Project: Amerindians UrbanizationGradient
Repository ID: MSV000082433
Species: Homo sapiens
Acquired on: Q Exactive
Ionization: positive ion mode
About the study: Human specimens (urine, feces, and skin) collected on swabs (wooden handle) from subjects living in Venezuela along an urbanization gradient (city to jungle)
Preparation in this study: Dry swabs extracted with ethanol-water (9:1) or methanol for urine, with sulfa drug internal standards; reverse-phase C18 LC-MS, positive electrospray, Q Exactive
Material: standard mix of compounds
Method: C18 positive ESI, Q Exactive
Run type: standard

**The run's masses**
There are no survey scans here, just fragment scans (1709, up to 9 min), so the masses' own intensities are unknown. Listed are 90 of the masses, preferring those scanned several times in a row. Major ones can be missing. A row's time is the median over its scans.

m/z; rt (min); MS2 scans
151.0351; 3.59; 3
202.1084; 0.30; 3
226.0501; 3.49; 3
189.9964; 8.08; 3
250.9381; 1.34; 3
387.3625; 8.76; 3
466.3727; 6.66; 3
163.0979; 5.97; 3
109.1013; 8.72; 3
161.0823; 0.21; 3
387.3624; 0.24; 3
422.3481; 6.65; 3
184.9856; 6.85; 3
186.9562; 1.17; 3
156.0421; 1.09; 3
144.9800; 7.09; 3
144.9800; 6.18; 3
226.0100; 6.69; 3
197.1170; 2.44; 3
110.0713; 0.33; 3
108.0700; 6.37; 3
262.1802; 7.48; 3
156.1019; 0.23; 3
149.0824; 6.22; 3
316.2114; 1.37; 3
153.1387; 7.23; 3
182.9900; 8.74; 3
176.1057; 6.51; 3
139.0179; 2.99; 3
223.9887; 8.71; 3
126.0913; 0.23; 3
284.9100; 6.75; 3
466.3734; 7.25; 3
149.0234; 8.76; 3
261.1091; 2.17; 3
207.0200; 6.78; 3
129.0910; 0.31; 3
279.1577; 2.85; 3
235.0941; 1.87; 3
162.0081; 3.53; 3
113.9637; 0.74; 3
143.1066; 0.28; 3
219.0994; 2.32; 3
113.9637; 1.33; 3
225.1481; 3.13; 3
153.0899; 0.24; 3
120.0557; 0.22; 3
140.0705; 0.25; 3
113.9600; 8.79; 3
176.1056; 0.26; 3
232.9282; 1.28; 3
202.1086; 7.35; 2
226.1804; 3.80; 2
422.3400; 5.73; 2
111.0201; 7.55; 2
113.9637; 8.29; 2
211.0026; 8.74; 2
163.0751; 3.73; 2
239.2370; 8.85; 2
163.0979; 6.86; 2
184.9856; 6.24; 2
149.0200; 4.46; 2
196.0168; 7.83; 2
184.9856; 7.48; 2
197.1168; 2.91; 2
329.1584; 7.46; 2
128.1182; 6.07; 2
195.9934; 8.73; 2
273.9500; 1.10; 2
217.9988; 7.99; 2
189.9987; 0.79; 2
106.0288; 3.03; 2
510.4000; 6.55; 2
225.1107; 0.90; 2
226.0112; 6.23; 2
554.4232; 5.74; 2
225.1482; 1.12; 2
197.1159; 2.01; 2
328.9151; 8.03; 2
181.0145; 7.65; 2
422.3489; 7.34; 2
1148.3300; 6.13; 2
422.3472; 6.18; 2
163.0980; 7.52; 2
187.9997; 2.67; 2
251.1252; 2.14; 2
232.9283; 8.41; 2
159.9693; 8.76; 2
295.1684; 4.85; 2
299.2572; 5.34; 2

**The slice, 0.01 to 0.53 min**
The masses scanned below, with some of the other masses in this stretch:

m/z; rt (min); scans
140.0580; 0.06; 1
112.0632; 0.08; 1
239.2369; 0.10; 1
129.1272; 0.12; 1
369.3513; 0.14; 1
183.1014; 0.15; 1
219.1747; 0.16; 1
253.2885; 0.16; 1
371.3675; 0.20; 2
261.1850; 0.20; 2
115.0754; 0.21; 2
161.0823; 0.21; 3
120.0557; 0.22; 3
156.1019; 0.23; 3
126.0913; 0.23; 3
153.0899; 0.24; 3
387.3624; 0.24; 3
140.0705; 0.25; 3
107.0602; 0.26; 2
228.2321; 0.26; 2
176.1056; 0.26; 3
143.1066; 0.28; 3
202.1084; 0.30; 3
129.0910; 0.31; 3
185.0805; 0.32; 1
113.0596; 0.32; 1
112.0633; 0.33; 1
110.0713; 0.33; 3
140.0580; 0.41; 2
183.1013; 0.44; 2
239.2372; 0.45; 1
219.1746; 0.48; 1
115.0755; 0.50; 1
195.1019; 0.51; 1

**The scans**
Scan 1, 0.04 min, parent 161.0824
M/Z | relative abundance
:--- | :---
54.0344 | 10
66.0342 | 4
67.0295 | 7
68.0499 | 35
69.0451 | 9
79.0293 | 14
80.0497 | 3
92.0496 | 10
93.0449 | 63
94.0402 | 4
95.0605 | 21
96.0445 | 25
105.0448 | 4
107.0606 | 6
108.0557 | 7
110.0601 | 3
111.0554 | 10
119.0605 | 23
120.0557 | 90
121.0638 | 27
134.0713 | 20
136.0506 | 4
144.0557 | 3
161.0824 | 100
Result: The ion is C8H9N4+. Confidence 1.00.
Peak formulas, by exact mass:
161.0824 precursor
134.0713 C7H8N3+ (loss of HCN)
121.0638 C6H7N3+•
120.0557 C6H6N3+ (loss of C2H3N)
119.0605 C7H7N2+ (loss of CH2N2)
108.0557 C5H6N3+ (loss of C3H3N)
107.0606 C6H7N2+ (loss of C2H2N2)
105.0448 C6H5N2+ (loss of C2H4N2)
95.0605 C5H7N2+ (loss of C3H2N2)
93.0449 C5H5N2+ (loss of C3H4N2)
92.0496 C6H6N+ (loss of C2H3N3)
79.0293 C4H3N2+ (loss of C4H6N2)
69.0451 C3H5N2+ (loss of C5H4N2)
68.0499 C4H6N+ (loss of C4H3N3)
67.0295 C3H3N2+ (loss of C5H6N2)
66.0342 C4H4N+ (loss of C4H5N3)
54.0344 C3H4N+

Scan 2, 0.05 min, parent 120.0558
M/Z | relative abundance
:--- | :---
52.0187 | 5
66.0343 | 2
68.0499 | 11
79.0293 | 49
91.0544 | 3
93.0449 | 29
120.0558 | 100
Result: The ion is C6H6N3+. Confidence 1.00.
Peak formulas, by exact mass:
120.0558 precursor
93.0449 C5H5N2+ (loss of HCN)
79.0293 C4H3N2+ (loss of C2H3N)
66.0343 C4H4N+ (loss of C2H2N2)
52.0187 C3H2N+ (loss of C3H4N2)

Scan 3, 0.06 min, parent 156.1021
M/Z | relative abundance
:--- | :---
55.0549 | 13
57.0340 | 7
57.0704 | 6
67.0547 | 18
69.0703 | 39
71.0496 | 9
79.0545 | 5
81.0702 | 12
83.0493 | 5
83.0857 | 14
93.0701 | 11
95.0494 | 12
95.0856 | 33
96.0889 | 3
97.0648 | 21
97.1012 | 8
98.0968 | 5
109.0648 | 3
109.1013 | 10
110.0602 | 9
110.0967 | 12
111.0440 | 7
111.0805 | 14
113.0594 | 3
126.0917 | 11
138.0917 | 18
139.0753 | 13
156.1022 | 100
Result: The ion is C8H14NO2+. Confidence 0.99.
Peak formulas, by exact mass:
156.1022 precursor
139.0753 C8H11O2+ (loss of NH3)
138.0917 C8H12NO+ (loss of H2O)
126.0917 C7H12NO+ (loss of CH2O)
113.0594 C6H9O2+ (loss of C2H5N)
111.0805 C7H11O+ (loss of CH3NO)
111.0440 C6H7O2+ (loss of C2H7N)
110.0967 C7H12N+ (loss of CH2O2)
110.0602 C6H8NO+ (loss of C2H6O)
109.0648 C7H9O+ (loss of CH5NO)
98.0968 C6H12N+ (loss of C2H2O2)
97.1012 C7H13+ (loss of CHNO2)
97.0648 C6H9O+ (loss of C2H5NO)
95.0856 C7H11+ (loss of CH3NO2)
95.0494 C6H7O+ (loss of C2H7NO)
93.0701 C7H9+ (loss of CH5NO2)
83.0857 C6H11+ (loss of C2H3NO2)
83.0493 C5H7O+ (loss of C3H7NO)
81.0702 C6H9+ (loss of C2H5NO2)
79.0545 C6H7+ (loss of C2H7NO2)
71.0496 C4H7O+ (loss of C4H7NO)
69.0703 C5H9+ (loss of C3H5NO2)
67.0547 C5H7+ (loss of C3H7NO2)
57.0704 C4H9+ (loss of C4H5NO2)
57.0340 C3H5O+ (loss of C5H9NO)
55.0549 C4H7+

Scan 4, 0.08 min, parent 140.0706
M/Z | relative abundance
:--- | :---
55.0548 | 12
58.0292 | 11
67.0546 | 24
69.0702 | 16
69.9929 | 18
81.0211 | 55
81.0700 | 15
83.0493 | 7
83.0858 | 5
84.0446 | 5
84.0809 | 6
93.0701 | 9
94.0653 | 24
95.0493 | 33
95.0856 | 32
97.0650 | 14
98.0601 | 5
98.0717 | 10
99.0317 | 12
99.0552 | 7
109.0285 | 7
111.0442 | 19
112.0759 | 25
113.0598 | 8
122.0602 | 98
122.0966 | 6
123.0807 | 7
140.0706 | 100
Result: The ion is C7H10NO2+. Confidence 0.98.
Peak formulas, by exact mass:
140.0706 precursor
122.0602 C7H8NO+ (loss of H2O)
113.0598 C6H9O2+ (loss of HCN)
112.0759 C6H10NO+ (loss of CO)
111.0442 C6H7O2+ (loss of CH3N)
109.0285 C6H5O2+ (loss of CH5N)
98.0601 C5H8NO+ (loss of C2H2O)
97.0650 C6H9O+ (loss of HNCO)
95.0493 C6H7O+ (loss of CH3NO)
94.0653 C6H8N+ (loss of CH2O2)
84.0809 C5H10N+ (loss of C2O2)
84.0446 C4H6NO+ (loss of C3H4O)
83.0493 C5H7O+ (loss of C2H3NO)
81.0700 C6H9+ (loss of CHNO2)
81.0211 C4H3NO+•
69.9929 C2NO2+ (loss of C5H10)
69.0702 C5H9+ (loss of C2HNO2)
67.0546 C5H7+ (loss of C2H3NO2)
58.0292 C2H4NO+ (loss of C5H6O)
55.0548 C4H7+ (loss of C3H3NO2)

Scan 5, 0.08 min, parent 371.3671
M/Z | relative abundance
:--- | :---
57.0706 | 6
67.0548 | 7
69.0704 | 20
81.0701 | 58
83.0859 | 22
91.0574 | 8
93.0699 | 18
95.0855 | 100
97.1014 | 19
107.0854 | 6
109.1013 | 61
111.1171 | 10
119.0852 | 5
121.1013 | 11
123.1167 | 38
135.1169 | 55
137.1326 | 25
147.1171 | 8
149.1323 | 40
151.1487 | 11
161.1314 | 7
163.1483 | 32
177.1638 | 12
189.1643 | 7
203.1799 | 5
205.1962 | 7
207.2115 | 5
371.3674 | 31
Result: The ion is C27H47+. Confidence 1.00. Class: Steroids and steroid derivatives.
Peak formulas, by exact mass:
371.3674 precursor
207.2115 C15H27+
205.1962 C15H25+
203.1799 C15H23+
189.1643 C14H21+
177.1638 C13H21+
163.1483 C12H19+
151.1487 C11H19+
149.1323 C11H17+
147.1171 C11H15+
137.1326 C10H17+
135.1169 C10H15+
123.1167 C9H15+
121.1013 C9H13+
119.0852 C9H11+
111.1171 C8H15+
109.1013 C8H13+
107.0854 C8H11+
97.1014 C7H13+
95.0855 C7H11+
93.0699 C7H9+
83.0859 C6H11+
81.0701 C6H9+
69.0704 C5H9+
67.0548 C5H7+
57.0706 C4H9+

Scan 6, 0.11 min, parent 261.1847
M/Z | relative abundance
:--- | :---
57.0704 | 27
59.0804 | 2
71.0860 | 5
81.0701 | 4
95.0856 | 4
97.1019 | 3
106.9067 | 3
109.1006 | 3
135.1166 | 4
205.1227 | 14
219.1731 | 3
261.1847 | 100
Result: The ion is C17H25O2+. Confidence 0.99.
Structure candidates for C17H24O2 [M+H]+, most likely first:
8% 1-(3,5-ditert-butyl-4-hydroxyphenyl)prop-2-en-1-one, C=CC(=O)c1cc(C(C)(C)C)c(O)c(C(C)(C)C)c1
3% 6,8-ditert-butyl-3,4-dihydrochromen-2-one, CC(C)(C)c1cc2c(c(C(C)(C)C)c1)OC(=O)CC2
3% CC(=O)c1cc(C(C)(C)C)c(C=O)c(C(C)(C)C)c1 (in silico)
86% not listed
Peak formulas, by exact mass:
261.1847 precursor
205.1227 C13H17O2+ (loss of C4H8)
135.1166 C10H15+
109.1006 C8H13+
97.1019 C7H13+
95.0856 C7H11+
81.0701 C6H9+
71.0860 C5H11+
57.0704 C4H9+

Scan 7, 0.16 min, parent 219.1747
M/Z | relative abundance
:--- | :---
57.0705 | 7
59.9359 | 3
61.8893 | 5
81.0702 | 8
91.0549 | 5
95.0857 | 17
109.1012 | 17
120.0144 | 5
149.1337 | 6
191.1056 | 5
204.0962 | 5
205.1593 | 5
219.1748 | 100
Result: The ion is C15H23O+. Confidence 0.98.
Structure candidates for C15H22O [M+H]+, most likely first:
17% CC1=CCC(C2=CCC(C=O)CC2)C1(C)C
12% CC1=CCC(C2=CCCC(C=O)C2)C1(C)C
4% CC1C2C(C)C23CCC2OC=CCC2(C)C13
67% not listed
Peak formulas, by exact mass:
219.1748 precursor
205.1593 C14H21O+ (loss of CH2)
109.1012 C8H13+
95.0857 C7H11+
91.0549 C7H7+
81.0702 C6H9+
57.0705 C4H9+

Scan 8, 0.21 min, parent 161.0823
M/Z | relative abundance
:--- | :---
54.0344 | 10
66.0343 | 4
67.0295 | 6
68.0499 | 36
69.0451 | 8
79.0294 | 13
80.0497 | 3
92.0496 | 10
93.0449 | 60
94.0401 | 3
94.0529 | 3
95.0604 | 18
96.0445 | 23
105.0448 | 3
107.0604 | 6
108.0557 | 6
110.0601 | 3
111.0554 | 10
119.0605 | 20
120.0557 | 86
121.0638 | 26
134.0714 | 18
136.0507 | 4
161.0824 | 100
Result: The ion is C8H9N4+. Confidence 1.00.
Peak formulas, by exact mass:
161.0824 precursor
134.0714 C7H8N3+ (loss of HCN)
121.0638 C6H7N3+•
120.0557 C6H6N3+ (loss of C2H3N)
119.0605 C7H7N2+ (loss of CH2N2)
108.0557 C5H6N3+ (loss of C3H3N)
107.0604 C6H7N2+ (loss of C2H2N2)
105.0448 C6H5N2+ (loss of C2H4N2)
95.0604 C5H7N2+ (loss of C3H2N2)
93.0449 C5H5N2+ (loss of C3H4N2)
92.0496 C6H6N+ (loss of C2H3N3)
79.0294 C4H3N2+ (loss of C4H6N2)
69.0451 C3H5N2+ (loss of C5H4N2)
68.0499 C4H6N+ (loss of C4H3N3)
67.0295 C3H3N2+ (loss of C5H6N2)
66.0343 C4H4N+ (loss of C4H5N3)
54.0344 C3H4N+

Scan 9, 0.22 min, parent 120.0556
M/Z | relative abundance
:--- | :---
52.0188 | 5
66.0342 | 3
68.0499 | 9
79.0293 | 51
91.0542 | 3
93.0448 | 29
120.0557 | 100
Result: The ion is C6H6N3+. Confidence 1.00.
Peak formulas, by exact mass:
120.0557 precursor
93.0448 C5H5N2+ (loss of HCN)
79.0293 C4H3N2+ (loss of C2H3N)
66.0342 C4H4N+ (loss of C2H2N2)
52.0188 C3H2N+ (loss of C3H4N2)

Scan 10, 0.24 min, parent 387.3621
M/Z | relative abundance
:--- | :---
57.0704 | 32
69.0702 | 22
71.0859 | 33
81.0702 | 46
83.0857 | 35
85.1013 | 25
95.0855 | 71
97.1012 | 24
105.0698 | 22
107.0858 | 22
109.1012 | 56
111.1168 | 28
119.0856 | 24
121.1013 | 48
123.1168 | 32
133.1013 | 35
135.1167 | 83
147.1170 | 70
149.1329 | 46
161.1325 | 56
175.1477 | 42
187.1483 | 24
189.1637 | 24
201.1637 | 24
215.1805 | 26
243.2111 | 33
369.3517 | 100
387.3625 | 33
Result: Ion C27H47O+, likely [M+H]+ of C27H46O; structure open. Confidence 0.96. Class: Steroids and steroid derivatives.
Structure candidates for C27H46O [M+H]+, most likely first:
17% Cholestan-3-One, CC(C)CCCC(C)C1CCC2C3CCC4CC(=O)CCC4(C)C3CCC12C
5% CC(C)CCCC(C)C1CCC2C3CCC4CC(O)CCC45CC35CCC12C
78% not listed
Peak formulas, by exact mass:
387.3625 precursor
369.3517 C27H45+ (loss of H2O)
243.2111 C18H27+
215.1805 C16H23+
201.1637 C15H21+
189.1637 C14H21+
187.1483 C14H19+
175.1477 C13H19+
161.1325 C12H17+
149.1329 C11H17+
147.1170 C11H15+
135.1167 C10H15+
133.1013 C10H13+
123.1168 C9H15+
121.1013 C9H13+
119.0856 C9H11+
111.1168 C8H15+
109.1012 C8H13+
107.0858 C8H11+
105.0698 C8H9+
97.1012 C7H13+
95.0855 C7H11+
85.1013 C6H13+
83.0857 C6H11+
81.0702 C6H9+
71.0859 C5H11+
69.0702 C5H9+
57.0704 C4H9+

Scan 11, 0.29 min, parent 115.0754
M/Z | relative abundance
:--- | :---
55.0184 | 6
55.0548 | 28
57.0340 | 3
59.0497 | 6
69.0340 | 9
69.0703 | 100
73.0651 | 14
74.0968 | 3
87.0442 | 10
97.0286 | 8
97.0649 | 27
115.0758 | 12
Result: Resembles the [M+H]+ spectrum of Mevalolactone (CC1(O)CCOC(=O)C1, m/z 131.0703); the precursor differs by -O. (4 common, 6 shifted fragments) Ion C6H11O2+, neutral C6H10O2. Likely change: one oxygen fewer (a deoxy form). The scaffold is a hypothesis.
Peak formulas, by exact mass:
115.0758 precursor
97.0649 C6H9O+ (loss of H2O)
87.0442 C4H7O2+ (loss of C2H4)
73.0651 C4H9O+ (loss of C2H2O)
69.0703 C5H9+ (loss of CH2O2)
69.0340 C4H5O+ (loss of C2H6O)
59.0497 C3H7O+ (loss of C3H4O)
55.0548 C4H7+ (loss of C2H4O2)

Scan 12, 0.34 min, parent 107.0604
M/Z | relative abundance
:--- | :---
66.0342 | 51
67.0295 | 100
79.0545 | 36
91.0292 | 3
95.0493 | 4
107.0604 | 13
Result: The ion is C6H7N2+. Confidence 1.00.
Peak formulas, by exact mass:
107.0604 precursor
67.0295 C3H3N2+ (loss of C3H4)
66.0342 C4H4N+ (loss of C2H3N)

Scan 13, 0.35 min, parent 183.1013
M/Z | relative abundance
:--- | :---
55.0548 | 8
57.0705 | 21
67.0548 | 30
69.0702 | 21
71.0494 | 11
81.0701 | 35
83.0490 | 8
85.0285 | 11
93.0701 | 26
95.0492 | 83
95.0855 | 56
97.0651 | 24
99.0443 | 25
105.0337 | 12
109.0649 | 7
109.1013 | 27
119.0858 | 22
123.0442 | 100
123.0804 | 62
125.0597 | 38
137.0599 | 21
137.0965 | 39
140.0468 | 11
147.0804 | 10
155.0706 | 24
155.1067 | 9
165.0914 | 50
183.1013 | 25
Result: The ion is C10H15O3+. Confidence 1.00.
Peak formulas, by exact mass:
183.1013 precursor
165.0914 C10H13O2+ (loss of H2O)
155.1067 C9H15O2+ (loss of CO)
155.0706 C8H11O3+ (loss of C2H4)
147.0804 C10H11O+ (loss of 2 H2O)
140.0468 C7H8O3+•
137.0965 C9H13O+ (loss of CH2O2)
137.0599 C8H9O2+ (loss of C2H6O)
125.0597 C7H9O2+ (loss of C3H6O)
123.0804 C8H11O+ (loss of C2H4O2)
123.0442 C7H7O2+ (loss of C3H8O)
119.0858 C9H11+ (loss of CH2O2 + H2O)
109.1013 C8H13+ (loss of C2H2O3)
109.0649 C7H9O+ (loss of C3H6O2)
105.0337 C7H5O+
99.0443 C5H7O2+ (loss of C5H8O)
97.0651 C6H9O+ (loss of C4H6O2)
95.0855 C7H11+ (loss of C3H4O3)
95.0492 C6H7O+ (loss of C4H8O2)
93.0701 C7H9+ (loss of C3H6O3)
85.0285 C4H5O2+ (loss of C6H10O)
83.0490 C5H7O+
81.0701 C6H9+
71.0494 C4H7O+
69.0702 C5H9+
67.0548 C5H7+
57.0705 C4H9+
55.0548 C4H7+

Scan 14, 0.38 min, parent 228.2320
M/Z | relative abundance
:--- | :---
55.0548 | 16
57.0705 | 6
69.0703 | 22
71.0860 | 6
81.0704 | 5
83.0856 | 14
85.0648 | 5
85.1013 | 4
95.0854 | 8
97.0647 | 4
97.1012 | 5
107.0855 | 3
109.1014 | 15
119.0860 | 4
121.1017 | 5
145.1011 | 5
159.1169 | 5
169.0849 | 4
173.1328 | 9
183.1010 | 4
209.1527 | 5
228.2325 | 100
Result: The ion is C14H30NO+. Confidence 0.95.
Peak formulas, by exact mass:
228.2325 precursor
121.1017 C9H13+
109.1014 C8H13+
107.0855 C8H11+
97.1012 C7H13+
97.0647 C6H9O+
95.0854 C7H11+
85.1013 C6H13+
85.0648 C5H9O+
83.0856 C6H11+
81.0704 C6H9+
71.0860 C5H11+
69.0703 C5H9+
57.0705 C4H9+
55.0548 C4H7+

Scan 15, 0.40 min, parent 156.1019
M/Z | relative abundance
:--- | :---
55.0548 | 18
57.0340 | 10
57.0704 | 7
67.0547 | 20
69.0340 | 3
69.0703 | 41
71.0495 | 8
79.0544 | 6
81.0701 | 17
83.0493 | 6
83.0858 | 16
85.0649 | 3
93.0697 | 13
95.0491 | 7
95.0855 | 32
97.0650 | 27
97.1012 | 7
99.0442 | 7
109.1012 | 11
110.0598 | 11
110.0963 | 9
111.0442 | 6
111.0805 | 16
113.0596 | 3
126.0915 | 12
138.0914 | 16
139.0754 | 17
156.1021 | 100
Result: The ion is C8H14NO2+. Confidence 0.99.
Peak formulas, by exact mass:
156.1021 precursor
139.0754 C8H11O2+ (loss of NH3)
138.0914 C8H12NO+ (loss of H2O)
126.0915 C7H12NO+ (loss of CH2O)
113.0596 C6H9O2+ (loss of C2H5N)
111.0805 C7H11O+ (loss of CH3NO)
111.0442 C6H7O2+ (loss of C2H7N)
110.0963 C7H12N+ (loss of CH2O2)
110.0598 C6H8NO+ (loss of C2H6O)
99.0442 C5H7O2+ (loss of C3H7N)
97.1012 C7H13+ (loss of CHNO2)
97.0650 C6H9O+ (loss of C2H5NO)
95.0855 C7H11+ (loss of CH3NO2)
95.0491 C6H7O+ (loss of C2H7NO)
93.0697 C7H9+ (loss of CH5NO2)
85.0649 C5H9O+ (loss of C3H5NO)
83.0858 C6H11+ (loss of C2H3NO2)
83.0493 C5H7O+ (loss of C3H7NO)
81.0701 C6H9+ (loss of C2H5NO2)
79.0544 C6H7+ (loss of C2H7NO2)
71.0495 C4H7O+ (loss of C4H7NO)
69.0703 C5H9+ (loss of C3H5NO2)
69.0340 C4H5O+ (loss of C4H9NO)
67.0547 C5H7+ (loss of C3H7NO2)
57.0704 C4H9+ (loss of C4H5NO2)
57.0340 C3H5O+ (loss of C5H9NO)
55.0548 C4H7+

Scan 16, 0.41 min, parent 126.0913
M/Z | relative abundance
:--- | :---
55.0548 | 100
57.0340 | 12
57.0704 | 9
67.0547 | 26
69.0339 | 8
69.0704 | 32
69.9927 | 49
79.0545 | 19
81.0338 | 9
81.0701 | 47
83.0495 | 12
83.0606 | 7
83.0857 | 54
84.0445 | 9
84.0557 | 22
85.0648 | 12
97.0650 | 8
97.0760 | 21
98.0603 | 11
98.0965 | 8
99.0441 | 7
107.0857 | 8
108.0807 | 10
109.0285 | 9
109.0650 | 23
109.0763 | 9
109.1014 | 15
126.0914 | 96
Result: The ion is C7H12NO+. Confidence 1.00.
Structure candidates for C7H11NO [M+H]+, most likely first:
28% cyclohexyl isocyanate, O=C=NC1CCCCC1
5% 5-ethenyl-5-methylpyrrolidin-2-one, C=CC1(C)CCC(=O)N1
67% not listed
Peak formulas, by exact mass:
126.0914 precursor
109.0650 C7H9O+ (loss of NH3)
108.0807 C7H10N+ (loss of H2O)
98.0965 C6H12N+ (loss of CO)
98.0603 C5H8NO+ (loss of C2H4)
97.0650 C6H9O+ (loss of CH3N)
85.0648 C5H9O+ (loss of C2H3N)
84.0445 C4H6NO+ (loss of C3H6)
83.0857 C6H11+ (loss of HNCO)
83.0495 C5H7O+ (loss of C2H5N)
81.0701 C6H9+ (loss of CH3NO)
81.0338 C5H5O+ (loss of C2H7N)
79.0545 C6H7+ (loss of CH5NO)
69.0704 C5H9+ (loss of C2H3NO)
69.0339 C4H5O+ (loss of C3H7N)
67.0547 C5H7+ (loss of C2H5NO)
57.0704 C4H9+ (loss of C3H3NO)
57.0340 C3H5O+ (loss of C4H7N)
55.0548 C4H7+ (loss of C3H5NO)

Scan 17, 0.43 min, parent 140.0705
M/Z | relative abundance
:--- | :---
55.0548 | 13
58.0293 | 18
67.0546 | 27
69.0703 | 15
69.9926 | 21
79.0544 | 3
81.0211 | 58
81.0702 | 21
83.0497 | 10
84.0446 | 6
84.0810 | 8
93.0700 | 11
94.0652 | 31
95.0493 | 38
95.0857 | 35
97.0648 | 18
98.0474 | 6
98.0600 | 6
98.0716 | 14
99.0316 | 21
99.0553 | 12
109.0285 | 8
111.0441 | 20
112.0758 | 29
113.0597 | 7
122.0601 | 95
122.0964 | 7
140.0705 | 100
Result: The ion is C7H10NO2+. Confidence 0.98.
Peak formulas, by exact mass:
140.0705 precursor
122.0601 C7H8NO+ (loss of H2O)
113.0597 C6H9O2+ (loss of HCN)
112.0758 C6H10NO+ (loss of CO)
111.0441 C6H7O2+ (loss of CH3N)
109.0285 C6H5O2+ (loss of CH5N)
98.0600 C5H8NO+ (loss of C2H2O)
97.0648 C6H9O+ (loss of HNCO)
95.0493 C6H7O+ (loss of CH3NO)
94.0652 C6H8N+ (loss of CH2O2)
84.0810 C5H10N+ (loss of C2O2)
84.0446 C4H6NO+ (loss of C3H4O)
83.0497 C5H7O+ (loss of C2H3NO)
81.0702 C6H9+ (loss of CHNO2)
81.0211 C4H3NO+•
69.9926 C2NO2+ (loss of C5H10)
69.0703 C5H9+ (loss of C2HNO2)
67.0546 C5H7+ (loss of C2H3NO2)
58.0293 C2H4NO+ (loss of C5H6O)
55.0548 C4H7+ (loss of C3H3NO2)

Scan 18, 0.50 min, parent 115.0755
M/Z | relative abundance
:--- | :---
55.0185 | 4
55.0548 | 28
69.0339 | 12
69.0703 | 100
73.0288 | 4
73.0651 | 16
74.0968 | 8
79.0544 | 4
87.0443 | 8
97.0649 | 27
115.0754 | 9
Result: Level 3: related to the [M+H]+ ion of Mevalolactone, CC1(O)CCOC(=O)C1, with -O (-15.9949 Da). 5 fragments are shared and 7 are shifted. Likely C6H10O2, observed as [M+H]+. Suggests one oxygen fewer (a deoxy form).
Peak formulas, by exact mass:
115.0754 precursor
97.0649 C6H9O+ (loss of H2O)
87.0443 C4H7O2+ (loss of C2H4)
79.0544 C6H7+ (loss of 2 H2O)
73.0651 C4H9O+ (loss of C2H2O)
69.0703 C5H9+ (loss of CH2O2)
69.0339 C4H5O+ (loss of C2H6O)
55.0548 C4H7+ (loss of C2H4O2)

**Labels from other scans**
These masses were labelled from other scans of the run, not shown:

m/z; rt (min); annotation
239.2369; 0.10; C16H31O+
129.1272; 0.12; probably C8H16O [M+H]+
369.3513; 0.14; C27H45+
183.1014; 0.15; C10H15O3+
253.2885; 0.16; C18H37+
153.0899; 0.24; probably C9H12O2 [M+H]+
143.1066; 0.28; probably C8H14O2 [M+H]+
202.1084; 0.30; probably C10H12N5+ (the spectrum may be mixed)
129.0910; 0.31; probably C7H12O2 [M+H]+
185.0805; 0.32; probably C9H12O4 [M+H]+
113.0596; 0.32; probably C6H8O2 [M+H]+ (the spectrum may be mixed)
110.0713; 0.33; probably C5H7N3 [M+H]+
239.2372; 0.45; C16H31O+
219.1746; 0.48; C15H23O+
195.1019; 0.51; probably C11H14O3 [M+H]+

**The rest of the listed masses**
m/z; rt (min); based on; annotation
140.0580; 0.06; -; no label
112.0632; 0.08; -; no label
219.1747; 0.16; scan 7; C15H23O+
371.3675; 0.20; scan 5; C27H47+
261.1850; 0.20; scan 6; C17H25O2+
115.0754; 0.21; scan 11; probably C6H10O2 [M+H]+
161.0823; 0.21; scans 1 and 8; C8H9N4+
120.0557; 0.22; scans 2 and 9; C6H6N3+
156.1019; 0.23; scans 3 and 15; C8H14NO2+
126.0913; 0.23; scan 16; C7H12NO+
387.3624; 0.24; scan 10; probably C27H46O [M+H]+
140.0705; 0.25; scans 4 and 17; C7H10NO2+
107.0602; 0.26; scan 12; C6H7N2+
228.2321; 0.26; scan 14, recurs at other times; C14H30NO+ (perhaps background, or a peak's tail)
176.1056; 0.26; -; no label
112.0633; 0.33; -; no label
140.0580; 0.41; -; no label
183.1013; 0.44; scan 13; C10H15O3+
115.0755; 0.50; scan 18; probably C6H10O2 [M+H]+